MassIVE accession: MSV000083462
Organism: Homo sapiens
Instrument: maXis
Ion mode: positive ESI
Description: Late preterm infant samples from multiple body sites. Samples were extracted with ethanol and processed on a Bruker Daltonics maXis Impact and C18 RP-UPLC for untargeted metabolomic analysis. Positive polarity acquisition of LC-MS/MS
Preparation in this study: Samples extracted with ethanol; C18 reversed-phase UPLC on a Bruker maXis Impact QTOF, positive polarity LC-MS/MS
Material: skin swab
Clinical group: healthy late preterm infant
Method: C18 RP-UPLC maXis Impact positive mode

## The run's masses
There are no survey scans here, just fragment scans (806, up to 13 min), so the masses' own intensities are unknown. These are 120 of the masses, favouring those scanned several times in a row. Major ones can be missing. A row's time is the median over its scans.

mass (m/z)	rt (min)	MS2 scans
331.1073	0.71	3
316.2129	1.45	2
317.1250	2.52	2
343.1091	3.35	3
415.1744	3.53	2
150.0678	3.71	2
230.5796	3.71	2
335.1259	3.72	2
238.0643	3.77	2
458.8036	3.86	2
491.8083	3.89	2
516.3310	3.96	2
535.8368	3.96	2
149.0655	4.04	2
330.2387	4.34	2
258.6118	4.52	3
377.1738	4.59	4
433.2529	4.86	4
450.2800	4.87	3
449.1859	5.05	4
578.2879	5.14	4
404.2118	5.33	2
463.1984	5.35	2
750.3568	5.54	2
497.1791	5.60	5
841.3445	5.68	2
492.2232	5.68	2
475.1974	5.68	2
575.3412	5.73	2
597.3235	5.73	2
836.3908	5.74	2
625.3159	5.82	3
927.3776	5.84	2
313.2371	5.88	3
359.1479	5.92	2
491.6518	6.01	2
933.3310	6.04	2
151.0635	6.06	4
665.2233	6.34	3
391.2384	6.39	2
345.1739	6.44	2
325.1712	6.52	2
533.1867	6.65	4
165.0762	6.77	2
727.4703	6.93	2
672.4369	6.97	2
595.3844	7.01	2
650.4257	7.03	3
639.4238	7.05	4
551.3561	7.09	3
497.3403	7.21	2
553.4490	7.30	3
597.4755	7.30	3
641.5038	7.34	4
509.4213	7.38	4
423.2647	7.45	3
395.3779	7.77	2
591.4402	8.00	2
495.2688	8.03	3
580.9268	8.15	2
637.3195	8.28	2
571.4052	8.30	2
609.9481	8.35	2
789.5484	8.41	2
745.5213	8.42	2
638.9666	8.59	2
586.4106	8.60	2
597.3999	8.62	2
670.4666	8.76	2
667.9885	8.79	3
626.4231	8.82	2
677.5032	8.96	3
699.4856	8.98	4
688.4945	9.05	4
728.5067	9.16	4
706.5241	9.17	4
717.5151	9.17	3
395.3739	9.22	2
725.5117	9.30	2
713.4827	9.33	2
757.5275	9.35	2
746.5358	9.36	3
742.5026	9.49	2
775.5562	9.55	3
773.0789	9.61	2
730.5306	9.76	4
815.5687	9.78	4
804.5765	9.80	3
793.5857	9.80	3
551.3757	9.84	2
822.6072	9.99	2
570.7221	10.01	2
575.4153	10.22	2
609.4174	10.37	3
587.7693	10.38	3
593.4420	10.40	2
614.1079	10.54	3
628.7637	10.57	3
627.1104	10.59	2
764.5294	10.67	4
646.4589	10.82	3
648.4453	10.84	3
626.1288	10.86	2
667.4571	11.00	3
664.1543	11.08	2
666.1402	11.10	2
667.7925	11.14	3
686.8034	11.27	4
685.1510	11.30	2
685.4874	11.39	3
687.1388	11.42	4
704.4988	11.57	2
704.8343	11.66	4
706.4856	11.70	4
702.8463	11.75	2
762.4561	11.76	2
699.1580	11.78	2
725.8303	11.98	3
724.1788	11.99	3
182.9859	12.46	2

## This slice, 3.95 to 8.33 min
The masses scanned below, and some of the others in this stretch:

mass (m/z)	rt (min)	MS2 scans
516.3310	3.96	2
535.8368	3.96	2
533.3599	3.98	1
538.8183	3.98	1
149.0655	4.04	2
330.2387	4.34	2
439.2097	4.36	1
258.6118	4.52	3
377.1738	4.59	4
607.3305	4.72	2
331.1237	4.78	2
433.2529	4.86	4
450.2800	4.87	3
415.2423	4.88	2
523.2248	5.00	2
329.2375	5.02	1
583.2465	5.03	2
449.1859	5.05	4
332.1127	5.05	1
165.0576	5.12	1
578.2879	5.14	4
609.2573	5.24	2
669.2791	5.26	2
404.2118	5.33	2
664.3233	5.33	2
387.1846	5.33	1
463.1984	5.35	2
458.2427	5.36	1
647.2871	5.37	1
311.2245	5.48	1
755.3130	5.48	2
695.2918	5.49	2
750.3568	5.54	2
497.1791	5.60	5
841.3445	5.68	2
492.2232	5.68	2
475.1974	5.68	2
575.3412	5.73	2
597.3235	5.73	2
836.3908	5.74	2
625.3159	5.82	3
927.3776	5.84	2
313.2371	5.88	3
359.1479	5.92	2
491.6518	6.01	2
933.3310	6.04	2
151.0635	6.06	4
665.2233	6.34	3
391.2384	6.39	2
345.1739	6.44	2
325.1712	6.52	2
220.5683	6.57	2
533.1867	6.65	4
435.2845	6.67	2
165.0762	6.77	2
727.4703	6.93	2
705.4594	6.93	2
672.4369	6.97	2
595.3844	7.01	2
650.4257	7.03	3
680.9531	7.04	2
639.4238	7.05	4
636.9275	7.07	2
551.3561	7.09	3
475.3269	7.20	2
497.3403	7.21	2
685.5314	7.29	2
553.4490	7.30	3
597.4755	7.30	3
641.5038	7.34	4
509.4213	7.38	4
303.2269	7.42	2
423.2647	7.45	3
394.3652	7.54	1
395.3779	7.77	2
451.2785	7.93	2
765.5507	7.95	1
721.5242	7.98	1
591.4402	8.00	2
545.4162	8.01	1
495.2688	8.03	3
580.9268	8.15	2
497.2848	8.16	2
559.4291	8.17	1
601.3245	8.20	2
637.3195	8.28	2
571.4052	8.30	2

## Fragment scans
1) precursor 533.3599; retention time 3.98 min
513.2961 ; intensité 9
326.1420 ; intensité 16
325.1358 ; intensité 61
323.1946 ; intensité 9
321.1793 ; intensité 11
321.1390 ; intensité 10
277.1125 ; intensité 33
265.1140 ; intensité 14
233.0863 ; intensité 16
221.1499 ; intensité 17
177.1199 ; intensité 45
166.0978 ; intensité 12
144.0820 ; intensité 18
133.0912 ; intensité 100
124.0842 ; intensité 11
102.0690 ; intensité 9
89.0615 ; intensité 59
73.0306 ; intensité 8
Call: Small ions: 89.0615 C4H9O2+.

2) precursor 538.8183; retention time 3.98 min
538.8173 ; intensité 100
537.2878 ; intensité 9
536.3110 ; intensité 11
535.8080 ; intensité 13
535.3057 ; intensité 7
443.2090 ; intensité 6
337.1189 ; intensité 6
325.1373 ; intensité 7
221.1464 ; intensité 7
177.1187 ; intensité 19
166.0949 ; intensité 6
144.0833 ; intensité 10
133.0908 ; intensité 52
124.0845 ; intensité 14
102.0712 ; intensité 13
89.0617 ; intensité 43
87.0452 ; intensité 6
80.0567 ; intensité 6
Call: Small ions: 89.0617 C4H9O2+, 87.0452 C4H7O2+.

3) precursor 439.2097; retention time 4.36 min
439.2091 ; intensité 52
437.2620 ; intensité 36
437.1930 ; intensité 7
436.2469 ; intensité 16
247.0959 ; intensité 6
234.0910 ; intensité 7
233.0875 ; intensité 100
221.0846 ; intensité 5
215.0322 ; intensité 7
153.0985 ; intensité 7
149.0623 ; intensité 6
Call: Best ion formula, uncertain: C24H32NaO6+. This ion alone may not settle the call. Some main peaks are unassigned, so the spectrum may be mixed.

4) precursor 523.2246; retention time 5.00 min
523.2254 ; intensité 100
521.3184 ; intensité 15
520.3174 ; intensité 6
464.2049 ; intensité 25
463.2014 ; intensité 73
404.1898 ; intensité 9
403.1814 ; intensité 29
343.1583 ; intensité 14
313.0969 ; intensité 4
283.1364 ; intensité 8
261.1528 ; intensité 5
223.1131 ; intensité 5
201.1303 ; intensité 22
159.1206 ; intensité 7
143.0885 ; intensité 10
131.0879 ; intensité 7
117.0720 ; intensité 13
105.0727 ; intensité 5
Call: Losses from the precursor: C2H4O2 to 463.2014, C6H12O6 to 343.1583.

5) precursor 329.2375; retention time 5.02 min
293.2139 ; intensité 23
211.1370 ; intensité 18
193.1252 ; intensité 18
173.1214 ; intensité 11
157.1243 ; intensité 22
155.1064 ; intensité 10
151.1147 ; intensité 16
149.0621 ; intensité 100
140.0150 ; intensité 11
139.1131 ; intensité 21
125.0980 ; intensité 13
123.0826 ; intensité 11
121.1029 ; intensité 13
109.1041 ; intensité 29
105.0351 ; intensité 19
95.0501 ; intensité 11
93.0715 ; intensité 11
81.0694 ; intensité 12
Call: Losses from the precursor: 2 H2O to 293.2139. Small ions: 157.1243 C9H17O2+, 125.0980 C8H13O+, 121.1029 C9H13+, 93.0715 C7H9+.

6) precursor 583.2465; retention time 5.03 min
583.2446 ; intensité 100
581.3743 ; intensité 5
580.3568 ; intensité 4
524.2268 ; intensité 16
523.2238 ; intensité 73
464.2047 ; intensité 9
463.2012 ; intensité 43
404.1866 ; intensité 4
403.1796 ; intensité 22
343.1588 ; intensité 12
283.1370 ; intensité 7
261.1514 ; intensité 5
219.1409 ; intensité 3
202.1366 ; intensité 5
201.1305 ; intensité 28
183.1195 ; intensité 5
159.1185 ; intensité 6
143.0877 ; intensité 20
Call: Losses from the precursor: C2H4O2 to 523.2238, C6H12O6 to 403.1796. Best ion formula, uncertain: C28H39O13+. A better scan would help confirm this. (p = 0.54)

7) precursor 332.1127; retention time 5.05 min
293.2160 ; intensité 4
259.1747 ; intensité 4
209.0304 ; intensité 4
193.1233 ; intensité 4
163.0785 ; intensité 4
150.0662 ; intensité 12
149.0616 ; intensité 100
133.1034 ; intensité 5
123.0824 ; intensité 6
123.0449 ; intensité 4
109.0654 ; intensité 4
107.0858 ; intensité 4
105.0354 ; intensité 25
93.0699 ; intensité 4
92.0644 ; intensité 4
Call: Best ion formula, uncertain: C17H18NO6+. (p = 0.54)

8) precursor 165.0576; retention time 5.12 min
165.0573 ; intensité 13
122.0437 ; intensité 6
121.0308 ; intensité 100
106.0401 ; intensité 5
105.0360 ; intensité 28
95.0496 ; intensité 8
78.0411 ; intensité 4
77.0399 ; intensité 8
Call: Losses from the precursor: C2H4O2 to 105.0360. Ranked ion formulas (unconfirmed): C6H13O3S+, score 0.63. Top candidate: [M+H]+ of C6H12O3S.

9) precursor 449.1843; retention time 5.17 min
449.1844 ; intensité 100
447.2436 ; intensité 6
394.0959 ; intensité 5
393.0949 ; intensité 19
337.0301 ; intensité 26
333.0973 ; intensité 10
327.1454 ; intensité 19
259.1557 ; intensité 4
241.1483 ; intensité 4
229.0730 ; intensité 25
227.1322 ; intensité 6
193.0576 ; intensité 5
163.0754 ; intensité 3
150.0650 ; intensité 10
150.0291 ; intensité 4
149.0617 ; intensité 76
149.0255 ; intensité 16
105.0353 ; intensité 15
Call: Best ion formula, uncertain: C21H30NaO9+. A better scan would help confirm this. (p = 0.72)

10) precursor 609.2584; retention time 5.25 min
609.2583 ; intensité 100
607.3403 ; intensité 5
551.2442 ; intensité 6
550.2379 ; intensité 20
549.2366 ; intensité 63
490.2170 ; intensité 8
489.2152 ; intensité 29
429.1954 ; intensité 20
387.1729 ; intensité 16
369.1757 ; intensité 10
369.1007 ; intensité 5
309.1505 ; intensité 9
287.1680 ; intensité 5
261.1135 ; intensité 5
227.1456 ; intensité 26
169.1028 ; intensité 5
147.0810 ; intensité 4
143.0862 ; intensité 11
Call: Losses from the precursor: C2H4O2 to 549.2366, C6H12O6 to 429.1954. Ion C28H42NaO13+, likely [M+Na]+ of C28H42O13; structure open. A better scan would help confirm this. (p = 0.87)

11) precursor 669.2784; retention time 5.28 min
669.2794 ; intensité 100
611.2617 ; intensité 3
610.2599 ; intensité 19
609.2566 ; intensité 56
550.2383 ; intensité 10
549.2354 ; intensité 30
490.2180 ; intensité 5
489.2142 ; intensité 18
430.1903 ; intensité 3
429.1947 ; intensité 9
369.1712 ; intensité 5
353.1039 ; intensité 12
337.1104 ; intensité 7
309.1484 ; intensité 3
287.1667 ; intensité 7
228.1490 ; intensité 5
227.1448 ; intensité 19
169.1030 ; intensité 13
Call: Losses from the precursor: C2H4O2 to 609.2566, C6H12O6 to 489.2142. Best ion formula, uncertain: C30H46NaO15+. (p = 0.69)

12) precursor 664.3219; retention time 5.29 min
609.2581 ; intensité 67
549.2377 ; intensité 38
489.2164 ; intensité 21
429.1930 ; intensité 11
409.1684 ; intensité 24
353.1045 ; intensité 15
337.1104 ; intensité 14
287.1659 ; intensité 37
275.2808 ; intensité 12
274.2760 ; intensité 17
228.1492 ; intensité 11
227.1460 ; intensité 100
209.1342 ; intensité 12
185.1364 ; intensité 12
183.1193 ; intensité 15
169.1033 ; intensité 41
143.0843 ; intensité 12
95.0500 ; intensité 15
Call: Best ion formula, uncertain: C30H50NO15+. This ion alone may not settle the call. (p = 0.61)

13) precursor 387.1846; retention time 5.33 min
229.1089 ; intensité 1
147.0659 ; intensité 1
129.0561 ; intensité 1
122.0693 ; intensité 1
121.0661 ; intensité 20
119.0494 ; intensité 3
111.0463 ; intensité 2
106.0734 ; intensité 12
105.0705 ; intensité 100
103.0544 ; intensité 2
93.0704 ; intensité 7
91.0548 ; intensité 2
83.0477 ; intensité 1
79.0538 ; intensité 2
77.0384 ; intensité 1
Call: Tentatively Cc1ccc(C2OC3COC(c4ccc(C)cc4)OC3C(C(O)CO)O2)cc1 (C22H26O6, [M+H]+). (p = 0.51).
Structure candidates for C22H26O6 [M+H]+, most likely first:
Cc1ccc(C2OC3COC(c4ccc(C)cc4)OC3C(C(O)CO)O2)cc1 51%
Cc1ccc(C2OCC(C3OC(c4ccc(C)cc4)OC3C(O)CO)O2)cc1 5%
Cc1ccc(C2OCC(C(O)C(O)C3COC(c4ccc(C)cc4)O3)O2)cc1 4%
something else 40%

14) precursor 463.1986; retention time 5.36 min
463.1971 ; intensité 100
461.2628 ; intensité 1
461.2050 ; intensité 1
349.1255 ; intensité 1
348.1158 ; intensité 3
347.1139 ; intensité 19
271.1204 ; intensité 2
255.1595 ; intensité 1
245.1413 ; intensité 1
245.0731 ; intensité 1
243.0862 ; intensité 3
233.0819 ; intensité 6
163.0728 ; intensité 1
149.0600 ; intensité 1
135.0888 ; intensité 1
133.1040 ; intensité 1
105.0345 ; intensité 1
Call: Ion C22H32NaO9+, likely [M+Na]+ of C22H32O9; structure open. A better scan would help confirm this. (p = 0.80)

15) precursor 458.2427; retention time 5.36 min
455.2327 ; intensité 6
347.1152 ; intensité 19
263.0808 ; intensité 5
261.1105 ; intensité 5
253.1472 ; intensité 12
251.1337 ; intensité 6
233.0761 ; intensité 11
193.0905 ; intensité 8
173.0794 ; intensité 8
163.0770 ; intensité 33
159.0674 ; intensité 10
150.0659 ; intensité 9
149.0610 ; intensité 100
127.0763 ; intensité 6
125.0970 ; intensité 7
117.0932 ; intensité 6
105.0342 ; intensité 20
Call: Comes out with scan 14, and the two masses fit one molecule, C22H32O9, as [M+Na]+ there and [M+NH4]+ here. So this ion is probably C22H36NO9+.

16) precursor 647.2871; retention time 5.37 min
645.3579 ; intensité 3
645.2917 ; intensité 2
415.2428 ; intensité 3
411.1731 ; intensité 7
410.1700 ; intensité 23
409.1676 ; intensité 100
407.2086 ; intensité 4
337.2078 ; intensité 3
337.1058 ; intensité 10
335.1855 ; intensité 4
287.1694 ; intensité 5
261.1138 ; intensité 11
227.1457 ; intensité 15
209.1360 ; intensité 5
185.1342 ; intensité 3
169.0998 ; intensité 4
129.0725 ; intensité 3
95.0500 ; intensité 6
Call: Best ion formula, uncertain: C30H47O15+. This ion alone may not settle the call. (p = 0.70)

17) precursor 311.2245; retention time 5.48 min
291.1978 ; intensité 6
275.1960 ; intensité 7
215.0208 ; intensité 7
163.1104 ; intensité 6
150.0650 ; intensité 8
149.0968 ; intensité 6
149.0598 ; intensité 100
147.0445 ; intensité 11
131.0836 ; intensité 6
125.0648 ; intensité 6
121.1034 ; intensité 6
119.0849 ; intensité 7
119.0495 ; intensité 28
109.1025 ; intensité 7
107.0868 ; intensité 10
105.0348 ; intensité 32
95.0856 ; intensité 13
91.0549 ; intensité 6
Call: The ion is C18H31O4+. A better scan would help confirm this. (p = 0.92)

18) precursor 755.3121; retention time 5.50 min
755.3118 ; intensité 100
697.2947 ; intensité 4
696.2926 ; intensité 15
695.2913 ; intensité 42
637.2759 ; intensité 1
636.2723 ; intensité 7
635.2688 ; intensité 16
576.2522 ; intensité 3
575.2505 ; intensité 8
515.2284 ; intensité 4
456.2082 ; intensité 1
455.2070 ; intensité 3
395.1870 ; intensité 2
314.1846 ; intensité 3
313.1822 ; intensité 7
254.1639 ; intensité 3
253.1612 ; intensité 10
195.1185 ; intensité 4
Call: Losses from the precursor: C2H4O2 to 695.2913, C6H12O6 to 575.2505.

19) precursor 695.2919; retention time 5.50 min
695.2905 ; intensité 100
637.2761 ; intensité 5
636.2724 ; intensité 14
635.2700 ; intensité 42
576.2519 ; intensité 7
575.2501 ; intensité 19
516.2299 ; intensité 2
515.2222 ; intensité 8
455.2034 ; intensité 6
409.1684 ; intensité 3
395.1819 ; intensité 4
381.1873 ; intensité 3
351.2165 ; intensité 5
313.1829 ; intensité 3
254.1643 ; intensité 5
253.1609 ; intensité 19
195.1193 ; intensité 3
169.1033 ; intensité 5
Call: Losses from the precursor: C2H4O2 to 635.2700. Best ion formula, uncertain: C32H48NaO15+. (p = 0.58)

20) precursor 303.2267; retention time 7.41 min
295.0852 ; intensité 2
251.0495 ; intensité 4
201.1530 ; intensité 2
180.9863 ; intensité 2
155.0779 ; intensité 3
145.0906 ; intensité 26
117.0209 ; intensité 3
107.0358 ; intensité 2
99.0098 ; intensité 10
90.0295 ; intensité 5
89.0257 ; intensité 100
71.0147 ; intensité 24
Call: Small ions: 71.0147 C3H3O2+. Ranked ion formulas (unconfirmed): C15H31N2O4+, score 0.47.

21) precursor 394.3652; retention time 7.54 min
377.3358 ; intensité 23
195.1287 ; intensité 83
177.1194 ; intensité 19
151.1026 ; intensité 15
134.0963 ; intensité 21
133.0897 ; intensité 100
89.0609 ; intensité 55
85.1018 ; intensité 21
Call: Losses from the precursor: NH3 to 377.3358. Small ions: 89.0609 C4H9O2+, 85.1018 C6H13+.

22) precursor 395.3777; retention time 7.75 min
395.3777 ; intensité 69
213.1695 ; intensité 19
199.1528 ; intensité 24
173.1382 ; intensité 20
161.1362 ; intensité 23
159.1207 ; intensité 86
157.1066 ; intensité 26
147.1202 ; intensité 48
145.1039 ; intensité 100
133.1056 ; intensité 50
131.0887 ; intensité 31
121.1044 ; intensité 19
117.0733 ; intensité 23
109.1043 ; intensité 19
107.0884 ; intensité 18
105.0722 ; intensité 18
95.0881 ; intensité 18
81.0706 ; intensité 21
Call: Small ions: 81.0706 C6H9+.

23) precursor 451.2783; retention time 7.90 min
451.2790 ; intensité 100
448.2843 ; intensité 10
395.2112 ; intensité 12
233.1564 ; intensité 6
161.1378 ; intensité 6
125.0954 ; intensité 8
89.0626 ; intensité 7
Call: Best ion formula, uncertain: C27H40NaO4+. This ion alone may not settle the call.

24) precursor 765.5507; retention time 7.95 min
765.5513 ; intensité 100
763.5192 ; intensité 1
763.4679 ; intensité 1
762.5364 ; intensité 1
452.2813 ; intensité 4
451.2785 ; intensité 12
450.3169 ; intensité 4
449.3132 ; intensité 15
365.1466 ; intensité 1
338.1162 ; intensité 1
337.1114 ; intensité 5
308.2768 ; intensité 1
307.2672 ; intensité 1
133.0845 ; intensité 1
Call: Best ion formula, uncertain: C42H79NaO8P+. This ion alone may not settle the call.

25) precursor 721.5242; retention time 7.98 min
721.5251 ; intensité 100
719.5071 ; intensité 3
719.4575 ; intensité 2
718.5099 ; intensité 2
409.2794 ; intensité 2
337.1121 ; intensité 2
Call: Best ion formula, uncertain: C40H74NaO9+. This ion alone may not settle the call.

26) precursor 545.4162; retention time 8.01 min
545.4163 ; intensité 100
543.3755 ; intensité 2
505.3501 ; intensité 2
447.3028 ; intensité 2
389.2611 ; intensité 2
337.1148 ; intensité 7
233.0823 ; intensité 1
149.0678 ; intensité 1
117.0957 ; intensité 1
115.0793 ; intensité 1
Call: Best ion formula, uncertain: C32H58NaO5+. This ion alone may not settle the call.

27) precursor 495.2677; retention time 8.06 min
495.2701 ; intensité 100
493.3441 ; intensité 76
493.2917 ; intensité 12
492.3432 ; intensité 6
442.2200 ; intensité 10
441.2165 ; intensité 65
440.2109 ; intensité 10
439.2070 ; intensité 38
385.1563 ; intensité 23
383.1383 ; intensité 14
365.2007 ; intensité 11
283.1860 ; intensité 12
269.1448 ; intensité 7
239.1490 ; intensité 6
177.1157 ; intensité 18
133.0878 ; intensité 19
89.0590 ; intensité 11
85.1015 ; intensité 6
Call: Losses from the precursor: C4H8 to 439.2070. Ion C30H40O4P+, likely [M+H]+ of C30H39O4P; structure open. A better scan would help confirm this. (p = 0.75).
Structure candidates for C30H39O4P [M+H]+, most likely first:
tris(4-tert-butylphenyl) phosphate, CC(C)(C)c1ccc(OP(=O)(Oc2ccc(C(C)(C)C)cc2)Oc2ccc(C(C)(C)C)cc2)cc1 33%
tris[4-(2-methylpropyl)phenyl] phosphate, CC(C)Cc1ccc(OP(=O)(Oc2ccc(CC(C)C)cc2)Oc2ccc(CC(C)C)cc2)cc1 10%
something else 57%

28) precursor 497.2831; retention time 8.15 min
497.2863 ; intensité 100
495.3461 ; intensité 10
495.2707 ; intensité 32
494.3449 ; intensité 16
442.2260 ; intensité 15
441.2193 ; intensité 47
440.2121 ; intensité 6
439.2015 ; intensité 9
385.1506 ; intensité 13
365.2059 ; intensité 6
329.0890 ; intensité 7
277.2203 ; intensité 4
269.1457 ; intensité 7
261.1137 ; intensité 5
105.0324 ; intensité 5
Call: Losses from the precursor: C4H8 to 441.2193. Tentatively bis(2,4-ditert-butylphenyl) hydrogen phosphate, CC(C)(C)c1ccc(OP(=O)(O)Oc2ccc(C(C)(C)C)cc2C(C)(C)C)c(C(C)(C)C)c1 (C28H43O4P, [M+Na]+). (p = 0.52) Likely class: Organic phosphoric acids and derivatives. This ion alone may not settle the call.

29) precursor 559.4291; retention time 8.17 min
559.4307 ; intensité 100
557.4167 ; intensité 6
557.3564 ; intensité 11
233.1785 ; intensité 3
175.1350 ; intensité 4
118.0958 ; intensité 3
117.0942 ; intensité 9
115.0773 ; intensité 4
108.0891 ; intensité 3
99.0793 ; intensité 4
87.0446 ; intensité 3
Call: Small ions: 115.0773 C6H11O2+, 87.0446 C4H7O2+.

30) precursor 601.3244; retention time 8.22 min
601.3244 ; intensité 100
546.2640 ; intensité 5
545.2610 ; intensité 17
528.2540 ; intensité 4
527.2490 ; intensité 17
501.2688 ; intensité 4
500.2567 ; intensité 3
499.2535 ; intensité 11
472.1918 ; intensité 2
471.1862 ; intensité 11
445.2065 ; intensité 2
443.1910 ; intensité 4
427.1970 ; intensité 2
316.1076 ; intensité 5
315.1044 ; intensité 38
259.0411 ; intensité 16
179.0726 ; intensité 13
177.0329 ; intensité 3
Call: Losses from the precursor: C4H8 to 545.2610. Ranked ion formulas (unconfirmed): C30H49O12+, score 0.21.

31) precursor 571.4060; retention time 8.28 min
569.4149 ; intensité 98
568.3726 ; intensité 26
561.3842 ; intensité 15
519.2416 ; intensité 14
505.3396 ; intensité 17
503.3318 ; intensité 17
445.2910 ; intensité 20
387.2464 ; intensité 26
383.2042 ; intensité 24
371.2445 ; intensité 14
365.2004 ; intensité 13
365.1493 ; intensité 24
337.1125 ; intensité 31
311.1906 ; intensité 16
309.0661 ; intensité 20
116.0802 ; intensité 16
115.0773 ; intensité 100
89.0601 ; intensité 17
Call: Small ions: 115.0773 C6H11O2+, 89.0601 C4H9O2+.

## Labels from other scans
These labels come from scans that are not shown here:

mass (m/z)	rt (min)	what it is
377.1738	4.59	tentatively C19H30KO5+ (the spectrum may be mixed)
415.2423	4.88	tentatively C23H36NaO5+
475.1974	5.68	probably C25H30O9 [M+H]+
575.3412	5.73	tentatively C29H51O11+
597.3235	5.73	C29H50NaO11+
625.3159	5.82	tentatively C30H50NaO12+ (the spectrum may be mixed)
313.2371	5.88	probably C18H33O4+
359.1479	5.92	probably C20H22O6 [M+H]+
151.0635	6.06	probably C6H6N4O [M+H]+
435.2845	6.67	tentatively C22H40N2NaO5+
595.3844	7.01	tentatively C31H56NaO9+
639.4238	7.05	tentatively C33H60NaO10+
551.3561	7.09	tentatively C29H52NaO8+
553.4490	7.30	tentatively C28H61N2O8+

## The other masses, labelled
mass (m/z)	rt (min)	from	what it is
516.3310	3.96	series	likely a PEG-type polymer or detergent, one of a series 44.026 Da apart in neutral mass
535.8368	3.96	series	likely a PEG-type polymer or detergent, one of a series 44.026 Da apart in neutral mass
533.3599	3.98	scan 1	unknown
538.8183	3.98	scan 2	unknown
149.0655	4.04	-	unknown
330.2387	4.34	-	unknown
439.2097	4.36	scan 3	tentatively C24H32NaO6+ (the spectrum may be mixed)
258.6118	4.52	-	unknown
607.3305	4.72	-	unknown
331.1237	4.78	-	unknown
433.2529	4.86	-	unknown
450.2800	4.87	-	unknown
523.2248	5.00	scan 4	unknown
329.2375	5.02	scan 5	unknown
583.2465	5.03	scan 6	tentatively C28H39O13+
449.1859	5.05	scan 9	tentatively C21H30NaO9+
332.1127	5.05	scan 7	tentatively C17H18NO6+
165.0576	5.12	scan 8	unknown
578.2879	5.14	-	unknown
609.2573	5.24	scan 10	probably C28H42O13 [M+Na]+
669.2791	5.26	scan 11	tentatively C30H46NaO15+
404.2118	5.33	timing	probably [M+NH4]+ of the molecule that gives 387.1846 (C22H26O6)
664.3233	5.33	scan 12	tentatively C30H50NO15+
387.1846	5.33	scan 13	tentatively Cc1ccc(C2OC3COC(c4ccc(C)cc4)OC3C(C(O)CO)O2)cc1, C22H26O6 [M+H]+
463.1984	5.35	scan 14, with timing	probably [M+Na]+ of the molecule that gives 458.2427 (C22H32O9)
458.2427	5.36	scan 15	probably C22H32O9 [M+NH4]+
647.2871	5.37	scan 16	tentatively C30H47O15+
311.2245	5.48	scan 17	probably C18H31O4+
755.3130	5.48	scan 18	unknown
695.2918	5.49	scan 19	tentatively C32H48NaO15+
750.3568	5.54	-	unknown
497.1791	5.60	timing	probably [M+Na]+ of the molecule that gives 475.1974 (C25H30O9)
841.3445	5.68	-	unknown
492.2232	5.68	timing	probably [M+NH4]+ of the molecule that gives 475.1974 (C25H30O9)
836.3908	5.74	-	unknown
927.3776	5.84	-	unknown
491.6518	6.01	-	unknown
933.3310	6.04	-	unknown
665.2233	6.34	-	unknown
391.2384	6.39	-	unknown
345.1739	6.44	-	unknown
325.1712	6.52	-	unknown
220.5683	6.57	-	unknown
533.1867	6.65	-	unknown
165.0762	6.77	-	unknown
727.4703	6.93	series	likely a PEG-type polymer or detergent, one of a series 44.026 Da apart in neutral mass
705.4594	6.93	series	likely a PEG-type polymer or detergent, one of a series 44.026 Da apart in neutral mass
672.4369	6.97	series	likely a PEG-type polymer or detergent, one of a series 44.026 Da apart in neutral mass
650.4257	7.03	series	likely a PEG-type polymer or detergent, one of a series 44.026 Da apart in neutral mass
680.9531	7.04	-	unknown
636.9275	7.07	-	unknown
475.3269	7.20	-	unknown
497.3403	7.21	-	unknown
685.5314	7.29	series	likely a PEG-type polymer or detergent, one of a series 44.026 Da apart in neutral mass
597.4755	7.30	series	likely a PEG-type polymer or detergent, one of a series 44.026 Da apart in neutral mass
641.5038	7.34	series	likely a PEG-type polymer or detergent, one of a series 44.026 Da apart in neutral mass
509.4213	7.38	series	likely a PEG-type polymer or detergent, one of a series 44.026 Da apart in neutral mass
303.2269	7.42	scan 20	unknown
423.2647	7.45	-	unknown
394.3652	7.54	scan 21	unknown
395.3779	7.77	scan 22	unknown
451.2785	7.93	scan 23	tentatively C27H40NaO4+
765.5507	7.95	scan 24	tentatively C42H79NaO8P+
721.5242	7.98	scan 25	tentatively C40H74NaO9+
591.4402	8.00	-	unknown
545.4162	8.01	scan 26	tentatively C32H58NaO5+
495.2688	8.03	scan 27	probably C30H39O4P [M+H]+
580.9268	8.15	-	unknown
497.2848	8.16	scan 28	tentatively bis(2,4-ditert-butylphenyl) hydrogen phosphate, C28H43O4P [M+Na]+, usually a lab contaminant
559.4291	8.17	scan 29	unknown
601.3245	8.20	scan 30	unknown
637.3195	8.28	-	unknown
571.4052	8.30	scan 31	unknown

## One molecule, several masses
- At 5.33 min, 2 masses probably come from one molecule, tentatively Cc1ccc(C2OC3COC(c4ccc(C)cc4)OC3C(C(O)CO)O2)cc1 (C22H26O6): 387.1846 [M+H]+ and 404.2118 [M+NH4]+.
- At 5.36 min, 2 masses probably come from one molecule, C22H32O9: 458.2427 [M+NH4]+ and 463.1984 [M+Na]+.
- At 5.68 min, 3 masses probably come from one molecule, C25H30O9: 475.1974 [M+H]+, 497.1791 [M+Na]+ and 492.2232 [M+NH4]+.